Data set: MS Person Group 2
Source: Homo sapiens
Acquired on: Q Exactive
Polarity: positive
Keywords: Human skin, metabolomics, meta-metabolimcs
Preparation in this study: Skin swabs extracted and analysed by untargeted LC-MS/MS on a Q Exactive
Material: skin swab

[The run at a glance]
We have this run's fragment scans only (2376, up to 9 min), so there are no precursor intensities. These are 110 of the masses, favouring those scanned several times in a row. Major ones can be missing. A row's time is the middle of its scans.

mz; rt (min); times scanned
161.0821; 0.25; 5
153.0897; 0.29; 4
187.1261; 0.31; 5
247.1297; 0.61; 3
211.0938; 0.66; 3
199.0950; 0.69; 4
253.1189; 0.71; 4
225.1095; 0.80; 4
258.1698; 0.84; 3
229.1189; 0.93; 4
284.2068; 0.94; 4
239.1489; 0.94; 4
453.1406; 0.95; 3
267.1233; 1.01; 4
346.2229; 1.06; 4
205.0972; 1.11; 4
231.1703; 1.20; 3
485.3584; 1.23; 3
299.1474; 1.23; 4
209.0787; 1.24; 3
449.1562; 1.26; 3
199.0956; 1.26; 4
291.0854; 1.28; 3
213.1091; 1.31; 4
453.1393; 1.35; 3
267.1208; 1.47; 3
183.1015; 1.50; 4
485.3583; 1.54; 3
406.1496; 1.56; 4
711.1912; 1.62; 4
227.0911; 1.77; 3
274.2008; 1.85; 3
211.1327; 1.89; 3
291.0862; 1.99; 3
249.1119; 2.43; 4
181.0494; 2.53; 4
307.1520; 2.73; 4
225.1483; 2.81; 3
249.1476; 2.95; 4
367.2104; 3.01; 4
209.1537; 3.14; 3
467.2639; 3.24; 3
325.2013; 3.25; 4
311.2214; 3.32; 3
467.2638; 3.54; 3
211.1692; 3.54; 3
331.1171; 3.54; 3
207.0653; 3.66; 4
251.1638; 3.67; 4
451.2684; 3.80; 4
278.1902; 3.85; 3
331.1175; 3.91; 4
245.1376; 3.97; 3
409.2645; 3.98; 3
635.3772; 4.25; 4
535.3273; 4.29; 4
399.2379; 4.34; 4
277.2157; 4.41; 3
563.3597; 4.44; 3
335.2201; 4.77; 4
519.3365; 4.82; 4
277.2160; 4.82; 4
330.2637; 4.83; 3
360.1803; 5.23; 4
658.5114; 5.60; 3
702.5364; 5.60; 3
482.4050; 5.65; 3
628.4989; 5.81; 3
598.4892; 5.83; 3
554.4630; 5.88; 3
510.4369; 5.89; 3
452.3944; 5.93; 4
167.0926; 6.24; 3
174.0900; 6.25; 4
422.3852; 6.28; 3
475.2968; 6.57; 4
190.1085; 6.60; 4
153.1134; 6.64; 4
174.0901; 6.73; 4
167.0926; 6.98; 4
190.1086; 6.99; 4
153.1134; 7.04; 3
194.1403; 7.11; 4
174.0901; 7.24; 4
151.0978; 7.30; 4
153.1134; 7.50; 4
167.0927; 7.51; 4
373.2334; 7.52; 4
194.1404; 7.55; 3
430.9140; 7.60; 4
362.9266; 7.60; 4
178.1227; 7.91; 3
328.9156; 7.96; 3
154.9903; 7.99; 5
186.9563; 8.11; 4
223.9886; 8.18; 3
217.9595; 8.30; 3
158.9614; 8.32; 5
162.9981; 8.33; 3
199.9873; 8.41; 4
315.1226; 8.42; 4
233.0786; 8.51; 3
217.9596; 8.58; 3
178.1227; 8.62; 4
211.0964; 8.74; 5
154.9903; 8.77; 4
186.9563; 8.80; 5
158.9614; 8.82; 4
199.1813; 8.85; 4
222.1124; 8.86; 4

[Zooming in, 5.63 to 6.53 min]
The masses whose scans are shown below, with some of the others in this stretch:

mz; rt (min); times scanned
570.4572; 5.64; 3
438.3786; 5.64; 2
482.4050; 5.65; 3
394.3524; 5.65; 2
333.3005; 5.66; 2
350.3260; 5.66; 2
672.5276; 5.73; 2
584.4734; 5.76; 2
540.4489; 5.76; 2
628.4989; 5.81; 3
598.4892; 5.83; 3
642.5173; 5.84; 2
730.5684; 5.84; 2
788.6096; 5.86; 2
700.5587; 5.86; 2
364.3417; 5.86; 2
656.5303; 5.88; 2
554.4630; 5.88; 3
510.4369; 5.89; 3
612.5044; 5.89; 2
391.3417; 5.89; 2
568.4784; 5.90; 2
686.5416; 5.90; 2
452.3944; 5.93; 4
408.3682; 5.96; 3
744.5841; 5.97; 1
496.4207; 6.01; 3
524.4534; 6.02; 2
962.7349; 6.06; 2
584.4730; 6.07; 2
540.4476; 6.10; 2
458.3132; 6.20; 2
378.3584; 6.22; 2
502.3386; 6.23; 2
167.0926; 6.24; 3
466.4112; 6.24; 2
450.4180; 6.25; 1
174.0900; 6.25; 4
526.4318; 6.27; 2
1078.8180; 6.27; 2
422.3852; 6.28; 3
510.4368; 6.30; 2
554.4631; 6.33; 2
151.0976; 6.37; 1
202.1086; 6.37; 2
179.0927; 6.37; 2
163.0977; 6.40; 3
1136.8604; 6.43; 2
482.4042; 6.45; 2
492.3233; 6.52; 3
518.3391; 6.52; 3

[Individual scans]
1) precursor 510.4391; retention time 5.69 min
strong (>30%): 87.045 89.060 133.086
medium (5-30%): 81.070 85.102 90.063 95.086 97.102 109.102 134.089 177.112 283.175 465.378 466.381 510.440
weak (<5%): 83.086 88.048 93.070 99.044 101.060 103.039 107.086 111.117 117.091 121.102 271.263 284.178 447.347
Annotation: Likely formula C27H56O7 ([M+NH4]+, ion C27H60NO7+). This scan alone may not settle the call. Estimated probability 0.71.
Annotated peaks: 81.070 C6H9+; 83.086 C6H11+; 85.102 C6H13+; 87.045 C4H7O2+; 93.070 C7H9+; 95.086 C7H11+; 97.102 C7H13+; 99.044 C5H7O2+; 107.086 C8H11+; 109.102 C8H13+; 111.117 C8H15+; 271.263 C17H35O2+; 283.175 C12H27O7+; 465.378 C25H53O7+ (loss of C2H7N); 510.440 precursor
Candidates for C27H56O7 [M+NH4]+, with the chance of each: 36% CCCCCCCCCCCCCCCOCCOCCOCCOCCOCCOCCO; 64% not listed

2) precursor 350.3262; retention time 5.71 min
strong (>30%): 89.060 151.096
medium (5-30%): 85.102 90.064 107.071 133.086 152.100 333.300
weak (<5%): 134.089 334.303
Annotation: Tentatively 2-[2-(2-tridecoxyethoxy)ethoxy]ethanol, CCCCCCCCCCCCCOCCOCCOCCO or a related isomer (C19H40O4, [M+NH4]+). Estimated probability 0.56.
Annotated peaks: 85.102 C6H13+; 107.071 C4H11O3+; 151.096 C6H15O4+; 333.300 C19H41O4+ (loss of NH3)

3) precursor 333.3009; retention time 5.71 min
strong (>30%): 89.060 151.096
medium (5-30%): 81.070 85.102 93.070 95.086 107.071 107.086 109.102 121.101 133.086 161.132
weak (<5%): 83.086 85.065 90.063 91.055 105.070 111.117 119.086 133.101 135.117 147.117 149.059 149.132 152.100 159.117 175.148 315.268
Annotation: Elutes with scan 2, and together they fit one molecule, C19H40O4, as [M+NH4]+ there and [M+H]+ here. Tentatively 2-[2-(2-tridecoxyethoxy)ethoxy]ethanol, CCCCCCCCCCCCCOCCOCCOCCO or a related isomer (C19H40O4, [M+H]+). Estimated probability 0.51. Likely class: Organooxygen compounds.
Annotated peaks: 81.070 C6H9+; 85.065 C5H9O+; 85.102 C6H13+; 93.070 C7H9+; 95.086 C7H11+; 107.071 C4H11O3+; 107.086 C8H11+; 109.102 C8H13+; 119.086 C9H11+; 135.117 C10H15+; 149.132 C11H17+; 151.096 C6H15O4+; 161.132 C12H17+
Candidates for C19H40O4 [M+H]+, with the chance of each: 18% 2-[2-(2-tridecoxyethoxy)ethoxy]ethanol, CCCCCCCCCCCCCOCCOCCOCCO; 82% not listed

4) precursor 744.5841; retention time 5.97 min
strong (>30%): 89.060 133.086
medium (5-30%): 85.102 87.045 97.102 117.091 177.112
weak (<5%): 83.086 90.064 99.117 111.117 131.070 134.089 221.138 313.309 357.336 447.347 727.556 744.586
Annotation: Likely formula C38H78O12 ([M+NH4]+, ion C38H82NO12+). Estimated probability 0.96. Likely class: Organooxygen compounds.
Annotated peaks: 83.086 C6H11+; 85.102 C6H13+; 87.045 C4H7O2+; 89.060 C4H9O2+; 97.102 C7H13+; 117.091 C6H13O2+; 133.086 C6H13O3+; 177.112 C8H17O4+; 313.309 C20H41O2+; 744.586 precursor
Candidates for C38H78O12 [M+NH4]+, with the chance of each: 44% CCCCCCCCCCCCCCCCOCCOCCOCCOCCOCCOCCOCCOCCOCCOCCOCCO; 56% not listed

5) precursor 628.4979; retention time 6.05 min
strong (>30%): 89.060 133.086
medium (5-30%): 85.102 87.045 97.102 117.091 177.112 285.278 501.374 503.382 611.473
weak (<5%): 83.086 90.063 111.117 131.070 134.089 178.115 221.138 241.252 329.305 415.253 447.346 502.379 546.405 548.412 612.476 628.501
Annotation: Level 3: related to the [M+NH4]+ ion of Polidocanol, CCCCCCCCCCCCOCCOCCOCCOCCOCCOCCOCCOCCOCCO, with +C2H4 (+28.0313 Da). Ion C32H70NO10+, neutral C32H66O10. Probably C2H4 more (chain two carbons longer, or two methyls); the site is not known. The link is tentative.
Annotated peaks: 83.086 C6H11+; 85.102 C6H13+; 87.045 C4H7O2+; 89.060 C4H9O2+; 97.102 C7H13+; 111.117 C8H15+; 117.091 C6H13O2+; 131.070 C6H11O3+; 133.086 C6H13O3+; 177.112 C8H17O4+; 221.138 C10H21O5+; 241.252 C16H33O+; 285.278 C18H37O2+; 329.305 C20H41O3+; 415.253 C18H39O10+; 611.473 C32H67O10+ (loss of NH3); 628.501 precursor

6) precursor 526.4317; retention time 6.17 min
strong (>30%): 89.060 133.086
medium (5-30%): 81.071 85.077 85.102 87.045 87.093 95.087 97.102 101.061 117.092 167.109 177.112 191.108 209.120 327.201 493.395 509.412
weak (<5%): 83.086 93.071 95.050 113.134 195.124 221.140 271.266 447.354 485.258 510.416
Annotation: Likely formula C27H56O8 ([M+NH4]+, ion C27H60NO8+). Estimated probability 0.94. Likely class: Organooxygen compounds.
Annotated peaks: 85.102 C6H13+; 97.102 C7H13+; 195.124 C8H19O5+; 327.201 C14H31O8+

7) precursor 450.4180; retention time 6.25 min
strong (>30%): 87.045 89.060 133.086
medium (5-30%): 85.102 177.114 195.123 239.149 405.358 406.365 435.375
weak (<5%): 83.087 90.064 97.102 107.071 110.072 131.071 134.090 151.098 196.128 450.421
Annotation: Fragments with one fitting formula: 133.086 C6H13O3+, 89.060 C4H9O2+, 87.045 C4H7O2+, 85.102 C6H13+. Commonly read as 133.086 (polyethylene glycol unit), 89.060 (polyethylene glycol unit), though other structures fit.

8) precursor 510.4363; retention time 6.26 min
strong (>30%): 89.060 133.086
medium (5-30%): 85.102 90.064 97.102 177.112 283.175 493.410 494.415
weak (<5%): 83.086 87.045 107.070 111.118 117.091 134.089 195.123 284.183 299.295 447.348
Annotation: Tentatively CCCCCCCCCCCCCCCOCCOCCOCCOCCOCCOCCO or a related isomer (C27H56O7, [M+NH4]+). Estimated probability 0.51. Likely class: Organooxygen compounds.
Annotated peaks: 85.102 C6H13+; 87.045 C4H7O2+; 97.102 C7H13+; 117.091 C6H13O2+; 283.175 C12H27O7+; 493.410 C27H57O7+ (loss of NH3)

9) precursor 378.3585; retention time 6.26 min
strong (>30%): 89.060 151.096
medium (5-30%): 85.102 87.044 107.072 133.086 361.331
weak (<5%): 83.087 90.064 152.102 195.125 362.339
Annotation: Tentatively 2-[2-(2-pentadecoxyethoxy)ethoxy]ethanol, CCCCCCCCCCCCCCCOCCOCCOCCO or a related isomer (C21H44O4, [M+NH4]+). Estimated probability 0.66. Likely class: Organooxygen compounds.
Annotated peaks: 85.102 C6H13+; 87.044 C4H7O2+; 151.096 C6H15O4+; 361.331 C21H45O4+ (loss of NH3)

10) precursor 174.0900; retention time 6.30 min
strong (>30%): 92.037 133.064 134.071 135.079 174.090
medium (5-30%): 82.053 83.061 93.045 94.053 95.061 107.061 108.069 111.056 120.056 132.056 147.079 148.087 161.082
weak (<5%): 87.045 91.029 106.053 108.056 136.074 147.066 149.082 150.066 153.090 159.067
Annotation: Fragments with one fitting formula: 134.071 C7H8N3+, 132.056 C7H6N3+, 120.056 C6H6N3+, 107.061 C6H7N2+.

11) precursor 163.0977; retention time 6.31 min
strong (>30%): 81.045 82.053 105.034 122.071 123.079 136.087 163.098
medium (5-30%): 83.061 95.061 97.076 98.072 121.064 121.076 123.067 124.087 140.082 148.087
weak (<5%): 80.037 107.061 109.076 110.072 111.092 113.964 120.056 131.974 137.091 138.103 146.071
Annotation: The ion is C8H11N4+. Estimated probability 1.00.
Annotated peaks: 81.045 C4H5N2+ (loss of C4H6N2); 83.061 C4H7N2+ (loss of C4H4N2); 95.061 C5H7N2+ (loss of C3H4N2); 97.076 C5H9N2+ (loss of C3H2N2); 98.072 C4H8N3+ (loss of C4H3N); 107.061 C6H7N2+ (loss of C2H4N2); 120.056 C6H6N3+ (loss of C2H5N); 121.076 C7H9N2+ (loss of CH2N2); 122.071 C6H8N3+ (loss of C2H3N); 124.087 C6H10N3+ (loss of C2HN); 136.087 C7H10N3+ (loss of HCN); 146.071 C8H8N3+ (loss of NH3); 163.098 precursor

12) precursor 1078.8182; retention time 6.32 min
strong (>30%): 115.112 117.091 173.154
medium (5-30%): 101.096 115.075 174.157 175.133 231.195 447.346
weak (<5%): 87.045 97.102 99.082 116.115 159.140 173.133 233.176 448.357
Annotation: Fragments with one fitting formula: 117.091 C6H13O2+, 115.112 C7H15O+, 115.075 C6H11O2+, 101.096 C6H13O+.

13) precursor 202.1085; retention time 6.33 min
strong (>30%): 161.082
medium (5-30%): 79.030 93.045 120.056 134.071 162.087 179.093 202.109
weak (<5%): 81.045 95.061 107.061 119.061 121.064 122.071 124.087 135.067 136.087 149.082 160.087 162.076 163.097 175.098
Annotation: The ion is C10H12N5+. Estimated probability 0.99.
Annotated peaks: 79.030 C4H3N2+; 93.045 C5H5N2+; 120.056 C6H6N3+ (loss of C4H6N2); 122.071 C6H8N3+ (loss of C4H4N2); 134.071 C7H8N3+ (loss of C3H4N2); 136.087 C7H10N3+ (loss of C3H2N2); 161.082 C8H9N4+ (loss of C2H3N); 175.098 C9H11N4+ (loss of HCN); 202.109 precursor

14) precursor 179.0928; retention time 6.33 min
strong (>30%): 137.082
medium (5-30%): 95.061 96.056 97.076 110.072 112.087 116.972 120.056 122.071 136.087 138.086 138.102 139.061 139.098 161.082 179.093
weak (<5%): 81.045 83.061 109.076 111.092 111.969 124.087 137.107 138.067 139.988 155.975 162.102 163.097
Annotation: Likely formula C8H10N4O ([M+H]+, ion C8H11N4O+). Estimated probability 0.84.
Annotated peaks: 95.061 C5H7N2+ (loss of C3H4N2O); 96.056 C4H6N3+ (loss of C4H5NO); 97.076 C5H9N2+ (loss of C3H2N2O); 110.072 C5H8N3+ (loss of C3H3NO); 111.092 C6H11N2+ (loss of C2N2O); 112.087 C5H10N3+ (loss of C3HNO); 120.056 C6H6N3+ (loss of C2H5NO); 122.071 C6H8N3+ (loss of C2H3NO); 136.087 C7H10N3+ (loss of HNCO); 137.082 C6H9N4+ (loss of C2H2O); 139.061 C5H7N4O+ (loss of C3H4); 161.082 C8H9N4+ (loss of H2O); 179.093 precursor

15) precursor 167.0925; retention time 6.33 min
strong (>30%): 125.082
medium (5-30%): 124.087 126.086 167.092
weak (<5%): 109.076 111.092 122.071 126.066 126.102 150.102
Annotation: Likely formula C7H10N4O ([M+H]+, ion C7H11N4O+). Estimated probability 0.95. Likely class: Organonitrogen compounds.
Annotated peaks: 109.076 C6H9N2+ (loss of CH2N2O); 124.087 C6H10N3+ (loss of HNCO); 125.082 C5H9N4+ (loss of C2H2O); 167.092 precursor
Candidates for C7H10N4O [M+H]+, with the chance of each: 6% CC(=O)Nc1nc(C)nc(C)n1 (in silico); 5% CC(=O)Nc1nnc(C)c(C)n1 (in silico); 4% N-[6-(methylamino)pyrimidin-4-yl]acetamide, CNc1cc(NC(C)=O)ncn1; 85% not listed

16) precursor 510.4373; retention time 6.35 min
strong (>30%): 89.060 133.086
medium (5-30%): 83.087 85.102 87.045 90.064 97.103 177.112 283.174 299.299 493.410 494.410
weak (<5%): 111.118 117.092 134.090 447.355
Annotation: Tentatively CCCCCCCCCCCCCCCOCCOCCOCCOCCOCCOCCO or a related isomer (C27H56O7, [M+NH4]+). Estimated probability 0.51. Likely class: Organooxygen compounds.
Annotated peaks: 85.102 C6H13+; 87.045 C4H7O2+; 283.174 C12H27O7+; 493.410 C27H57O7+ (loss of NH3)

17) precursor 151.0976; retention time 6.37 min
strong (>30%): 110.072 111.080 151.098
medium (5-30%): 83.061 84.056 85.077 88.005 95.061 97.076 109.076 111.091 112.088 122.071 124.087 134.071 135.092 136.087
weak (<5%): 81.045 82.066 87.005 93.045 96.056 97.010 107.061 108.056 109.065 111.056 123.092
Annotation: The ion is C7H11N4+. Estimated probability 0.99.
Annotated peaks: 82.066 C5H8N+ (loss of C2H3N3); 83.061 C4H7N2+ (loss of C3H4N2); 84.056 C3H6N3+ (loss of C4H5N); 85.077 C4H9N2+ (loss of C3H2N2); 93.045 C5H5N2+ (loss of C2H6N2); 95.061 C5H7N2+ (loss of C2H4N2); 97.076 C5H9N2+ (loss of C2H2N2); 107.061 C6H7N2+ (loss of CH4N2); 109.076 C6H9N2+ (loss of CH2N2); 110.072 C5H8N3+ (loss of C2H3N); 111.091 C6H11N2+ (loss of CN2); 112.088 C5H10N3+ (loss of C2HN); 122.071 C6H8N3+ (loss of CH3N); 124.087 C6H10N3+ (loss of HCN); 134.071 C7H8N3+ (loss of NH3); 151.098 precursor

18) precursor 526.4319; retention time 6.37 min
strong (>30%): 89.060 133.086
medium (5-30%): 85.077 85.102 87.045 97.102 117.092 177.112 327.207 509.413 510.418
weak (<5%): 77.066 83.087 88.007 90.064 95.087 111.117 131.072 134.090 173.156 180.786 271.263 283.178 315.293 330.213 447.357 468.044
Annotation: Likely formula C27H56O8 ([M+NH4]+, ion C27H60NO8+). This scan alone may not settle the call. Estimated probability 0.90.
Annotated peaks: 97.102 C7H13+

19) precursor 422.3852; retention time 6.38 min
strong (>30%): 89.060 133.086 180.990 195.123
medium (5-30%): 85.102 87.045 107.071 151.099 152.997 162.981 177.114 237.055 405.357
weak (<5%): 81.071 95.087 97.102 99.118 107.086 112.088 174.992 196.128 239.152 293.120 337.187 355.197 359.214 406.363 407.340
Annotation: Tentatively 2-[2-[2-(2-pentadecoxyethoxy)ethoxy]ethoxy]ethanol, CCCCCCCCCCCCCCCOCCOCCOCCOCCO or a related isomer (C23H48O5, [M+NH4]+). Estimated probability 0.51. Likely class: Organooxygen compounds.
Annotated peaks: 85.102 C6H13+; 87.045 C4H7O2+; 97.102 C7H13+; 195.123 C8H19O5+; 405.357 C23H49O5+ (loss of NH3)

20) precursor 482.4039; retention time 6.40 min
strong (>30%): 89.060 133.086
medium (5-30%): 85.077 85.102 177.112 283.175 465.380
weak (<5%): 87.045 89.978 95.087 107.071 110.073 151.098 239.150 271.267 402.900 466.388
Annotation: Likely formula C25H52O7 ([M+NH4]+, ion C25H56NO7+). Estimated probability 0.97. Likely class: Organooxygen compounds.
Annotated peaks: 85.102 C6H13+; 283.175 C12H27O7+; 465.380 C25H53O7+ (loss of NH3)

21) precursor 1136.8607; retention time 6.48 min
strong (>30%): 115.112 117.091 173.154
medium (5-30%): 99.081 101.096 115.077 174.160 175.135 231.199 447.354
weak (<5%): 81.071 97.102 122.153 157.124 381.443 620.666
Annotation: Fragments with one fitting formula: 117.091 C6H13O2+, 115.112 C7H15O+, 101.096 C6H13O+, 99.081 C6H11O+.

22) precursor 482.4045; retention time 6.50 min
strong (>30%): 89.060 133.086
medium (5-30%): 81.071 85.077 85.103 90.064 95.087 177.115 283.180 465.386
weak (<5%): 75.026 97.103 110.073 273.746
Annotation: The ion is C25H56NO7+. Estimated probability 0.97. Likely class: Organooxygen compounds. This scan alone may not settle the call.
Annotated peaks: 95.087 C7H11+

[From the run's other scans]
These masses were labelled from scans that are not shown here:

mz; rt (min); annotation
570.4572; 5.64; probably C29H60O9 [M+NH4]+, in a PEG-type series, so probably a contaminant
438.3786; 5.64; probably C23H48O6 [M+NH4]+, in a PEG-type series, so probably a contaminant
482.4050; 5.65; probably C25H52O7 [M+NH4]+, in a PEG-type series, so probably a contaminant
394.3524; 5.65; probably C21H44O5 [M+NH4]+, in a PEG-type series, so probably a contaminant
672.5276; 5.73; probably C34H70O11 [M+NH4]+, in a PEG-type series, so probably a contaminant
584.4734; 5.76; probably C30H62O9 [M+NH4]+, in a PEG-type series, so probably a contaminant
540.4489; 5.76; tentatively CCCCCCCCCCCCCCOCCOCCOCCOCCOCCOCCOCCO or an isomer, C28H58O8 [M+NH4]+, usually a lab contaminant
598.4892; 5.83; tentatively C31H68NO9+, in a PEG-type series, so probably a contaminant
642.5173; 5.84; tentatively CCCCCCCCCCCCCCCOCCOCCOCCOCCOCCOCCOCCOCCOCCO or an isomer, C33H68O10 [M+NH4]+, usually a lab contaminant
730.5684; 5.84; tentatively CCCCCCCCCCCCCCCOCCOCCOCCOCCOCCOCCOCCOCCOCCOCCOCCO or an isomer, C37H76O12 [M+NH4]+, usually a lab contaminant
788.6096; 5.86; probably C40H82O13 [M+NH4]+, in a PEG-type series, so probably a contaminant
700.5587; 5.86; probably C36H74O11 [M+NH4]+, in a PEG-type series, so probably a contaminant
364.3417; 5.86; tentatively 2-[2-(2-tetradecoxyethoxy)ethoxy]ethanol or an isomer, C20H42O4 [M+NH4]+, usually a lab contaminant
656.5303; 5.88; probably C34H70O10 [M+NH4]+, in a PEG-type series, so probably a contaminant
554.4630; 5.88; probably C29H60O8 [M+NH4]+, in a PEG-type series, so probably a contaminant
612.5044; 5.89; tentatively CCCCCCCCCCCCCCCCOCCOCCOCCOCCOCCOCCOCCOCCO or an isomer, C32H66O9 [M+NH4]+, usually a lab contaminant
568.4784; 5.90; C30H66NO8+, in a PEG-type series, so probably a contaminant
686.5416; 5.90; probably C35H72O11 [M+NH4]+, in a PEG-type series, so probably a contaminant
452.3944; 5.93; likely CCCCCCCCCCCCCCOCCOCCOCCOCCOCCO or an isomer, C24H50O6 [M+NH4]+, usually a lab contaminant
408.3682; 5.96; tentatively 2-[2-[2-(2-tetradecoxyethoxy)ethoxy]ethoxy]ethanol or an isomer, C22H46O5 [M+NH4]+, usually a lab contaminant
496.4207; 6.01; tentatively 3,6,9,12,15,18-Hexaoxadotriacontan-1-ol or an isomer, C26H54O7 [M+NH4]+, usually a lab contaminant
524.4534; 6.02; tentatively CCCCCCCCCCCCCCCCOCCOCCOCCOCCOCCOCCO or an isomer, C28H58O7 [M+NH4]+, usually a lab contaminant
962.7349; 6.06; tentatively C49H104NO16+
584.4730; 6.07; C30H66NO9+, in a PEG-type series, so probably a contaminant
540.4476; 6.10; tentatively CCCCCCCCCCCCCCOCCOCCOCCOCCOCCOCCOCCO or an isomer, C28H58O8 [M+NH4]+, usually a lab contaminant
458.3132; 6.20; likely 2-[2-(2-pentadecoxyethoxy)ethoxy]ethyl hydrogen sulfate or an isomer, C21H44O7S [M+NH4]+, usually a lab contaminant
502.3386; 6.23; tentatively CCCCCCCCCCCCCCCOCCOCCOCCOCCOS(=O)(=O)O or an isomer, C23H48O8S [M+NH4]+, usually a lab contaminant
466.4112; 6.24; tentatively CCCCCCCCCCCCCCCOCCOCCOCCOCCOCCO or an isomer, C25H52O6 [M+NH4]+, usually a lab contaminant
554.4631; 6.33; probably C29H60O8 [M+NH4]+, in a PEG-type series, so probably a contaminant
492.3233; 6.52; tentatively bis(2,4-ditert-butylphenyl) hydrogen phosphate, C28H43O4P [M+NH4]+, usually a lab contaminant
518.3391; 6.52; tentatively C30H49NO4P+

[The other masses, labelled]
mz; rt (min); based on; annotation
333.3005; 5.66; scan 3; tentatively 2-[2-(2-tridecoxyethoxy)ethoxy]ethanol or an isomer, C19H40O4 [M+H]+, usually a lab contaminant
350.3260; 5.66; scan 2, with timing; probably [M+NH4]+ of the molecule that gives 333.3005 (tentatively 2-[2-(2-tridecoxyethoxy)ethoxy]ethanol or an isomer), usually a lab contaminant
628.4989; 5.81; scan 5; probably C32H66O10 [M+NH4]+, in a PEG-type series, so probably a contaminant
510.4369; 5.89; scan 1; probably C27H56O7 [M+NH4]+, in a PEG-type series, so probably a contaminant
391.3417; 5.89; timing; probably [M+H]+ of the molecule that gives 408.3682 (C22H46O5), usually a lab contaminant
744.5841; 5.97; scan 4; probably C38H78O12 [M+NH4]+, in a PEG-type series, so probably a contaminant
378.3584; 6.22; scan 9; tentatively 2-[2-(2-pentadecoxyethoxy)ethoxy]ethanol or an isomer, C21H44O4 [M+NH4]+, usually a lab contaminant
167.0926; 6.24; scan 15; probably C7H10N4O [M+H]+
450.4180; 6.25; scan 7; unknown
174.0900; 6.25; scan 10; unknown
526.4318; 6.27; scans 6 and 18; probably C27H56O8 [M+NH4]+
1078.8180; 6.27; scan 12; unknown
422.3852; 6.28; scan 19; tentatively 2-[2-[2-(2-pentadecoxyethoxy)ethoxy]ethoxy]ethanol or an isomer, C23H48O5 [M+NH4]+, usually a lab contaminant
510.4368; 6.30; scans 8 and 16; tentatively CCCCCCCCCCCCCCCOCCOCCOCCOCCOCCOCCO or an isomer, C27H56O7 [M+NH4]+, usually a lab contaminant
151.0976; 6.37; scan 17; C7H11N4+
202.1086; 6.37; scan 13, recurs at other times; C10H12N5+ (perhaps background, or a peak's tail)
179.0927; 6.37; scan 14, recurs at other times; probably C8H10N4O [M+H]+ (perhaps background, or a peak's tail)
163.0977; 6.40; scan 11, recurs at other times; C8H11N4+ (perhaps background, or a peak's tail)
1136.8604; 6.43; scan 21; unknown
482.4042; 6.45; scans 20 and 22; probably C25H52O7 [M+NH4]+

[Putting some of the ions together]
- At 5.66 min, 2 masses probably come from one molecule, tentatively 2-[2-(2-tridecoxyethoxy)ethoxy]ethanol or an isomer (C19H40O4), usually a lab contaminant: 333.3005 [M+H]+ and 350.3260 [M+NH4]+.
- At 5.96 min, 2 masses probably come from one molecule, tentatively 2-[2-[2-(2-tetradecoxyethoxy)ethoxy]ethoxy]ethanol or an isomer (C22H46O5), usually a lab contaminant: 408.3682 [M+NH4]+ and 391.3417 [M+H]+.